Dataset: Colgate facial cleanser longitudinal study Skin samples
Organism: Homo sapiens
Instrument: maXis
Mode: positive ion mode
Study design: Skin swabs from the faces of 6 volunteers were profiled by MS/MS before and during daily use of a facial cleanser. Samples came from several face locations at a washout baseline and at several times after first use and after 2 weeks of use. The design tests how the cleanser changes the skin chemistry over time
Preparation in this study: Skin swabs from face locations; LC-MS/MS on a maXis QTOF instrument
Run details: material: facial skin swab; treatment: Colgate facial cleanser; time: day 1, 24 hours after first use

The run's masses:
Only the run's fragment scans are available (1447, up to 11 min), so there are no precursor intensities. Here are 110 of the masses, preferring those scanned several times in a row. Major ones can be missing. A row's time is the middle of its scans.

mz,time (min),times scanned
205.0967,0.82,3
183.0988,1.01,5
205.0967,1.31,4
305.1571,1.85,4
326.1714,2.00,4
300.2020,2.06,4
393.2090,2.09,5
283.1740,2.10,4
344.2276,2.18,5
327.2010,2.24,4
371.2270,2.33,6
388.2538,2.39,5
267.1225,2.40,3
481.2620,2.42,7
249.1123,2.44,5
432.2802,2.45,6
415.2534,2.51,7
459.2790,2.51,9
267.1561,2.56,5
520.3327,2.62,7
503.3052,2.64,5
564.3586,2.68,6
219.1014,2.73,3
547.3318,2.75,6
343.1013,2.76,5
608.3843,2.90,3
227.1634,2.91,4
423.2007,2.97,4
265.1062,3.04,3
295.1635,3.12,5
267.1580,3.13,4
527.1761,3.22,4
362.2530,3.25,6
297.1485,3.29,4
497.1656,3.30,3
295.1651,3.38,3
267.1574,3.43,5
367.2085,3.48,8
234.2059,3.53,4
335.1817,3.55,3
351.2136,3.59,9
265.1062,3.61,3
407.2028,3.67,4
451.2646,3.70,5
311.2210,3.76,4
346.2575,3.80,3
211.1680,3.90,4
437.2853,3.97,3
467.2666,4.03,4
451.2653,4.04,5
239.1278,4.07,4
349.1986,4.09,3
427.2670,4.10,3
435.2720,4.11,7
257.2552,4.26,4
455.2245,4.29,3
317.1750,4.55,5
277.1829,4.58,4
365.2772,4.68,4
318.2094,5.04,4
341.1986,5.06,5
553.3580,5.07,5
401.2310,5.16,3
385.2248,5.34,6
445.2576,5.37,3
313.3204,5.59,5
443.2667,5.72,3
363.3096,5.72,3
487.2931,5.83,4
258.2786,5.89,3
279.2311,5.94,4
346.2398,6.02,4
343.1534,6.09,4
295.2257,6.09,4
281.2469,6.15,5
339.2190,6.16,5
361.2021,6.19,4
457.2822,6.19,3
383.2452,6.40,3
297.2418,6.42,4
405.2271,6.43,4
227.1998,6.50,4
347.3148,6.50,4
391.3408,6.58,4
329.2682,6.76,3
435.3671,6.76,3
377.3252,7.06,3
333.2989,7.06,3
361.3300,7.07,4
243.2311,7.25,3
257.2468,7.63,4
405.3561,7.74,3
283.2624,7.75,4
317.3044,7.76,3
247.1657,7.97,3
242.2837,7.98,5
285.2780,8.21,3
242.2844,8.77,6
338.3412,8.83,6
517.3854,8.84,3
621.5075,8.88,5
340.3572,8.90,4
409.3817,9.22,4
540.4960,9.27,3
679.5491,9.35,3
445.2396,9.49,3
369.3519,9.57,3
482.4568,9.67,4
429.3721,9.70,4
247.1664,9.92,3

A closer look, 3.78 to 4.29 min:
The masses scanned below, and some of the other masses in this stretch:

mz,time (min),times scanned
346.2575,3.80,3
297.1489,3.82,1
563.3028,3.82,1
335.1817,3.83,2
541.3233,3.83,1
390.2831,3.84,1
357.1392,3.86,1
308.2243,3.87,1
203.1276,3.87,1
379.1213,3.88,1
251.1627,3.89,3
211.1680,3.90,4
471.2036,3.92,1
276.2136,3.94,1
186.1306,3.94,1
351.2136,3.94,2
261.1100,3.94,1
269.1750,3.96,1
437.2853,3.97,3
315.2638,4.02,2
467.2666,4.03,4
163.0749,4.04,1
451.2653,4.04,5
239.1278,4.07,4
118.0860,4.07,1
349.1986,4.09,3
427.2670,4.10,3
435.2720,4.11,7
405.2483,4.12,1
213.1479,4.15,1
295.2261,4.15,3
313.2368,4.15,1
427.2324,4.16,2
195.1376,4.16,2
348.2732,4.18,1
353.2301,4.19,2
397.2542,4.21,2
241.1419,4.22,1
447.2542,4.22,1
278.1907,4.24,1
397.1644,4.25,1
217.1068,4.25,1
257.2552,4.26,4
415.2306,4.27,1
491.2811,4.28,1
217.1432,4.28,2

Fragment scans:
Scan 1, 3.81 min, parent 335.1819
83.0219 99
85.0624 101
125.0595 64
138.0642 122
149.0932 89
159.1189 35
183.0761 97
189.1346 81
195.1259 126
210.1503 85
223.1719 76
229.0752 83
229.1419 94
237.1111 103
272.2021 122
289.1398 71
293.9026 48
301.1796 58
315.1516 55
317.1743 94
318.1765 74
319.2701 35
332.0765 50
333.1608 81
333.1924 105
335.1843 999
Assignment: Best ion formula, uncertain: C17H28NaO5+. A better scan would help confirm this.

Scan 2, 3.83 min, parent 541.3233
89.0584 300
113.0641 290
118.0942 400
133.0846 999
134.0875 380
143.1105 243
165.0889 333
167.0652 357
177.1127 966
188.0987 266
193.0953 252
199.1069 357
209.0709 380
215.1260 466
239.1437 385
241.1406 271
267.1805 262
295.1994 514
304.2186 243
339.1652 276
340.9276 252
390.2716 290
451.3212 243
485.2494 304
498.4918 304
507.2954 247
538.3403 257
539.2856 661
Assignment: Best ion formula, uncertain: C25H49O12+. A better scan would help confirm this. Some main peaks are unassigned, so the spectrum may be mixed.

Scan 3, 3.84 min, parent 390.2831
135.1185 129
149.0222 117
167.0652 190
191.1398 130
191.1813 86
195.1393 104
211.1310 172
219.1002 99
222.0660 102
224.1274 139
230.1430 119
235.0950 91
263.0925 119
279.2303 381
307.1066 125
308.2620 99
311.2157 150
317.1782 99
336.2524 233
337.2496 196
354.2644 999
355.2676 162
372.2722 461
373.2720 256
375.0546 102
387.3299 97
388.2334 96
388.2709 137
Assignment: Best ion formula, uncertain: C20H40NO6+. Estimated probability 0.60.
Structure candidates for C20H39NO6 [M+H]+, most likely first:
  sphingofungin B, CCCCCCC(O)CCCCCCC=CC(O)C(O)C(O)C(N)C(=O)O, p=32%
  not listed, p=68%
Peaks:
  m/z 149.0222 C8H5O3+
  m/z 211.1310 C12H19O3+
  m/z 279.2303 C18H31O2+
  m/z 336.2524 C20H34NO3+
  m/z 354.2644 C20H36NO4+
  m/z 372.2722 C20H38NO5+

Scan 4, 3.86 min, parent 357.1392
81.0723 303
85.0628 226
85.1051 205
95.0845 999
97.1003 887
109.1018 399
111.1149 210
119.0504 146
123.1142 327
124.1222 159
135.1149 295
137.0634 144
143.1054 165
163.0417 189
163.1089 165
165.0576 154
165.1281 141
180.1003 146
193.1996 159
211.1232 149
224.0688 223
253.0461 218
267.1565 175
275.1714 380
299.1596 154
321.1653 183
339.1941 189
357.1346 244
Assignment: Small ions: 165.1281 C11H17O+, 109.1018 C8H13+, 97.1003 C7H13+.

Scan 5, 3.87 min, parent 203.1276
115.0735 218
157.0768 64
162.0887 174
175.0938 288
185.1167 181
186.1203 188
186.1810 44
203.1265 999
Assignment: Best ion formula, uncertain: C10H19O4+.

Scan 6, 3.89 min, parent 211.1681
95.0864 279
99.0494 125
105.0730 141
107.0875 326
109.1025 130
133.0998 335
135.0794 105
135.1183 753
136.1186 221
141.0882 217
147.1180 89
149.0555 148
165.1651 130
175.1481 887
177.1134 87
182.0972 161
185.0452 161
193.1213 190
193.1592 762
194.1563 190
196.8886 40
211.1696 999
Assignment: Composition C13H23O2+; not identified further. A better scan would help confirm this.

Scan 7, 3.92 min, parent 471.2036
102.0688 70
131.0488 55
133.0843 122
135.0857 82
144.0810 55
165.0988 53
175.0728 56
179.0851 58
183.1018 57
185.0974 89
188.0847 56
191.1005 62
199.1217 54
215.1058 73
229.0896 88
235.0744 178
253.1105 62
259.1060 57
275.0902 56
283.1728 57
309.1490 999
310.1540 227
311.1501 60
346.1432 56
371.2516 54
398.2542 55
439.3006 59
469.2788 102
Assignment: Ion C26H31O8+, likely [M+H]+ of C26H30O8; structure open. A better scan would help confirm this. Estimated probability 0.73.
Peaks:
  m/z 131.0488 C9H7O+
  m/z 179.0851 C14H11+
  m/z 183.1018 C10H15O3+
  m/z 215.1058 C14H15O2+
  m/z 229.0896 C7H17O8+
  m/z 235.0744 C16H11O2+
  m/z 275.0902 C15H15O5+
  m/z 309.1490 C20H21O3+
  m/z 311.1501 C16H23O6+

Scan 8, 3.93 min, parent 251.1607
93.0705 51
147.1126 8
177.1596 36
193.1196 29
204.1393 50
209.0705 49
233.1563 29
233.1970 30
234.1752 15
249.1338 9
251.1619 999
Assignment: Best ion formula, uncertain: C13H24NaO3+. A better scan would help confirm this.

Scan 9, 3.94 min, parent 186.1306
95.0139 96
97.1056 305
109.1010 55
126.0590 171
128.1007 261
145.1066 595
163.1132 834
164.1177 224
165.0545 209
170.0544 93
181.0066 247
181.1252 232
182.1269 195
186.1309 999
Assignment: Small ions: 109.1010 C8H13+.

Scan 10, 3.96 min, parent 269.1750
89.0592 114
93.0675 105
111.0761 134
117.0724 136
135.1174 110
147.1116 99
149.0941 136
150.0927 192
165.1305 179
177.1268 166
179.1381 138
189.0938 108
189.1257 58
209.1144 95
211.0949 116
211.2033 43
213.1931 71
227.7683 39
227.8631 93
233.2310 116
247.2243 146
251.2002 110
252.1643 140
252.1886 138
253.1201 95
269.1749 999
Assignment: Composition C15H25O4+; not identified further. A better scan would help confirm this.

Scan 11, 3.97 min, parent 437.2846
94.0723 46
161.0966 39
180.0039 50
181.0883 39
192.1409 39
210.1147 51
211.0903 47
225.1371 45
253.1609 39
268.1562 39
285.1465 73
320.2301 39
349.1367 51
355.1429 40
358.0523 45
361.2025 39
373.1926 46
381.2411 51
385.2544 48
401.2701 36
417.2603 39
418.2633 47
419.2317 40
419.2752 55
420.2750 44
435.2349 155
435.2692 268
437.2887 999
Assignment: Precursor loses H2O to 419.2752.

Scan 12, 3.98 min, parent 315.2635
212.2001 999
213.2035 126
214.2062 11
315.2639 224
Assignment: Tentatively 2-[3-(decanoylamino)propyl-dimethylazaniumyl]acetate, CCCCCCCCCC(=O)NCCC[N+](C)(C)CC(=O)[O-] (C17H34N2O3, [M+H]+). Estimated probability 0.53.
Structure candidates for C17H34N2O3 [M+H]+, most likely first:
  2-[3-(decanoylamino)propyl-dimethylazaniumyl]acetate, CCCCCCCCCC(=O)NCCC[N+](C)(C)CC(=O)[O-], p=53%
  not listed, p=47%
Peaks:
  m/z 212.2001 C13H26NO+
  m/z 315.2639 precursor

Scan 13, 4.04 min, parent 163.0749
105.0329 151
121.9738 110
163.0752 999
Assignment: Ion C10H11O2+, likely [M+H]+ of C10H10O2; structure open. A better scan would help confirm this. Estimated probability 0.77.
Structure candidates for C10H10O2 [M+H]+, most likely first:
  Benzoylacetone, CC(=O)CC(=O)c1ccccc1, p=28%
  Allyl benzoate, C=CCOC(=O)c1ccccc1, p=8%
  [6-(2-methoxyethenyl)cyclohexa-2,4-dien-1-ylidene]methanone, COC=CC1C=CC=CC1=C=O, p=7%
  4-(3-methoxyprop-1-ynyl)phenol, COCC#Cc1ccc(O)cc1, p=3%
  not listed, p=54%
Peaks:
  m/z 105.0329 C7H5O+
  m/z 163.0752 precursor

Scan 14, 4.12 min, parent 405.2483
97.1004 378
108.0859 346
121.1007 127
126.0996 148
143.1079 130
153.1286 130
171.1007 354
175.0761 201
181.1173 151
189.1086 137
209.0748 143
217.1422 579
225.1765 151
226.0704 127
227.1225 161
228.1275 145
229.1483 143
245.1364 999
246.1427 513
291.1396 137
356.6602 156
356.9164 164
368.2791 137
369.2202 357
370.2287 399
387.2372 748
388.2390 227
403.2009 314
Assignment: Composition C20H37O8+; not identified further. A better scan would help confirm this.

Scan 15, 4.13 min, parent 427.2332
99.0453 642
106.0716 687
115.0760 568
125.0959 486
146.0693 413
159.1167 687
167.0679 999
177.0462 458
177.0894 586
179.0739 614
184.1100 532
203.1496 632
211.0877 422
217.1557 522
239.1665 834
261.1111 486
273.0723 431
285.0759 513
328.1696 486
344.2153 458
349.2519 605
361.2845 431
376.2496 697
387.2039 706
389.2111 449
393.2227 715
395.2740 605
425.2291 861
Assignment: Best ion formula, uncertain: C20H36NaO8+. Another ion of the same compound would help confirm this.

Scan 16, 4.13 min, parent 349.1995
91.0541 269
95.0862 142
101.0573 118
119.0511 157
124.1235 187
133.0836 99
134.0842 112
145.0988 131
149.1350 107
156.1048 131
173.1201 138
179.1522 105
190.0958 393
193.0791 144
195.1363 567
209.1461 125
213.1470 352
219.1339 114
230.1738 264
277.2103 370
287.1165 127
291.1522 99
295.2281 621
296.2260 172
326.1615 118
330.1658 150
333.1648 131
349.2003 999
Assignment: Best ion formula, uncertain: C20H29O5+. A better scan would help confirm this. Some main peaks are unassigned, so the spectrum may be mixed.

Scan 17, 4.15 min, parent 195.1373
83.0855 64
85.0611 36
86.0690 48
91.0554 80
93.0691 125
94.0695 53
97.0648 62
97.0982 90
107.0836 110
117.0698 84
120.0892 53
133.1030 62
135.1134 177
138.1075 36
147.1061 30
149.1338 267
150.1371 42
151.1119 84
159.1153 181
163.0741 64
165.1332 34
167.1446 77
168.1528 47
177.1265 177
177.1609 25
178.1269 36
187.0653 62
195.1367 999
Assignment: Composition C12H19O2+; not identified further. A better scan would help confirm this.

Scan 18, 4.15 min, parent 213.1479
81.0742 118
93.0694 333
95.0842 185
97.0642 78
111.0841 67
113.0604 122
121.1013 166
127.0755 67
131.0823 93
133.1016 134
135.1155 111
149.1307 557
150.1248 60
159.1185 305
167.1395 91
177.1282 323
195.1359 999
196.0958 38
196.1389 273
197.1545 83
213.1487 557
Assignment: Composition C12H21O3+; not identified further. A better scan would help confirm this.

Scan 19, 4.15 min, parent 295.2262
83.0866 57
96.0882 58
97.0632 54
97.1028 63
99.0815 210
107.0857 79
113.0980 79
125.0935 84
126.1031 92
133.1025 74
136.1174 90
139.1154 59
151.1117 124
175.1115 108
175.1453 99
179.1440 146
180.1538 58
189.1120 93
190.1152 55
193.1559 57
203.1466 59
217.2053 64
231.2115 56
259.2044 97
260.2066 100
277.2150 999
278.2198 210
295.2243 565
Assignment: Ion C18H31O3+, likely [M+H]+ of C18H30O3; structure open. Estimated probability 0.79.
Peaks:
  m/z 83.0866 C6H11+
  m/z 99.0815 C6H11O+
  m/z 107.0857 C8H11+
  m/z 151.1117 C10H15O+
  m/z 179.1440 C12H19O+
  m/z 231.2115 C17H27+
  m/z 259.2044 C18H27O+
  m/z 277.2150 C18H29O2+
  m/z 295.2243 precursor

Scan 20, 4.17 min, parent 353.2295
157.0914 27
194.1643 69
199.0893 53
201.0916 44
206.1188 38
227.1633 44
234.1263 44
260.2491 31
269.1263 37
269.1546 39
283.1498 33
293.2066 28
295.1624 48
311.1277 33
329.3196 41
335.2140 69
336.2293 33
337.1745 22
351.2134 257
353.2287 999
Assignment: Best ion formula, uncertain: C20H33O5+. A better scan would help confirm this.

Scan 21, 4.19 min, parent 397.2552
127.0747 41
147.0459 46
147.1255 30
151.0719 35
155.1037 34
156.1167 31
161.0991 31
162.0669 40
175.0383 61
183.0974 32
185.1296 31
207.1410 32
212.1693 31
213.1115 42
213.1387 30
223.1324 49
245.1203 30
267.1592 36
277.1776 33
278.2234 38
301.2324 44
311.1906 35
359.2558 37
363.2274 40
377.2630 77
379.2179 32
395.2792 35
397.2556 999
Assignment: Best ion formula, uncertain: C20H38NaO6+. Another ion of the same compound would help confirm this.

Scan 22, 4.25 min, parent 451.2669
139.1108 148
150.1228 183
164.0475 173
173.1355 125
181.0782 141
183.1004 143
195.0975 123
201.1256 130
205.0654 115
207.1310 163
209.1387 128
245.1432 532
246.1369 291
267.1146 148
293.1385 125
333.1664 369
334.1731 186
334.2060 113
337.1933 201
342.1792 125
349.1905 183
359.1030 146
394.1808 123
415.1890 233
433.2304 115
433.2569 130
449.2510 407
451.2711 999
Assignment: Precursor loses H2O to 433.2569. Small ions: 150.1228 C5H16N3O2+.

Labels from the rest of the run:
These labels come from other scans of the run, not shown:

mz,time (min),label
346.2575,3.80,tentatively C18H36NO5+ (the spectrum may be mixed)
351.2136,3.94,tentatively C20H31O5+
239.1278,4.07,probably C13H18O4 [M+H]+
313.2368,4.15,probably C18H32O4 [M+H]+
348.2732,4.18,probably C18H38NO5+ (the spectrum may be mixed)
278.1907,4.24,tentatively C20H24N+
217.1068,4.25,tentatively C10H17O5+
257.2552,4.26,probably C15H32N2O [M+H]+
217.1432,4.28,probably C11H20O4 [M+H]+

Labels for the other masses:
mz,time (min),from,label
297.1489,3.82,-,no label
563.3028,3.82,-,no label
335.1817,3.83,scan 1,tentatively C17H28NaO5+
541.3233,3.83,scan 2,tentatively C25H49O12+ (the spectrum may be mixed)
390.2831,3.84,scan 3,tentatively C20H40NO6+
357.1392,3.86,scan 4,no label
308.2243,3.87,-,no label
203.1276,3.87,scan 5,tentatively C10H19O4+
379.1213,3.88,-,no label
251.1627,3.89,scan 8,tentatively C13H24NaO3+
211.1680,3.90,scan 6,probably C13H23O2+
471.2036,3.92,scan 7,probably C26H30O8 [M+H]+
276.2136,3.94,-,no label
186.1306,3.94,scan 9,no label
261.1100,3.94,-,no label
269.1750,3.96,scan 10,probably C15H25O4+
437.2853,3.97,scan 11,no label
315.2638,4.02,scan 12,"tentatively 2-[3-(decanoylamino)propyl-dimethylazaniumyl]acetate, C17H34N2O3 [M+H]+, usually a lab contaminant"
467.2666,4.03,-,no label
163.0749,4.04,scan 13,probably C10H10O2 [M+H]+
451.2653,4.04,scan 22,no label
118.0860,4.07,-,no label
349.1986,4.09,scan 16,tentatively C20H29O5+ (the spectrum may be mixed)
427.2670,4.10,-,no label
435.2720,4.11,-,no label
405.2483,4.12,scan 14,probably C20H37O8+
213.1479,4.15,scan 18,probably C12H21O3+
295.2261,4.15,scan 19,probably C18H30O3 [M+H]+
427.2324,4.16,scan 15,tentatively C20H36NaO8+
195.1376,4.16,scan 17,probably C12H19O2+
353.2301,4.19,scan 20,tentatively C20H33O5+
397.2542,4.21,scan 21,tentatively C20H38NaO6+
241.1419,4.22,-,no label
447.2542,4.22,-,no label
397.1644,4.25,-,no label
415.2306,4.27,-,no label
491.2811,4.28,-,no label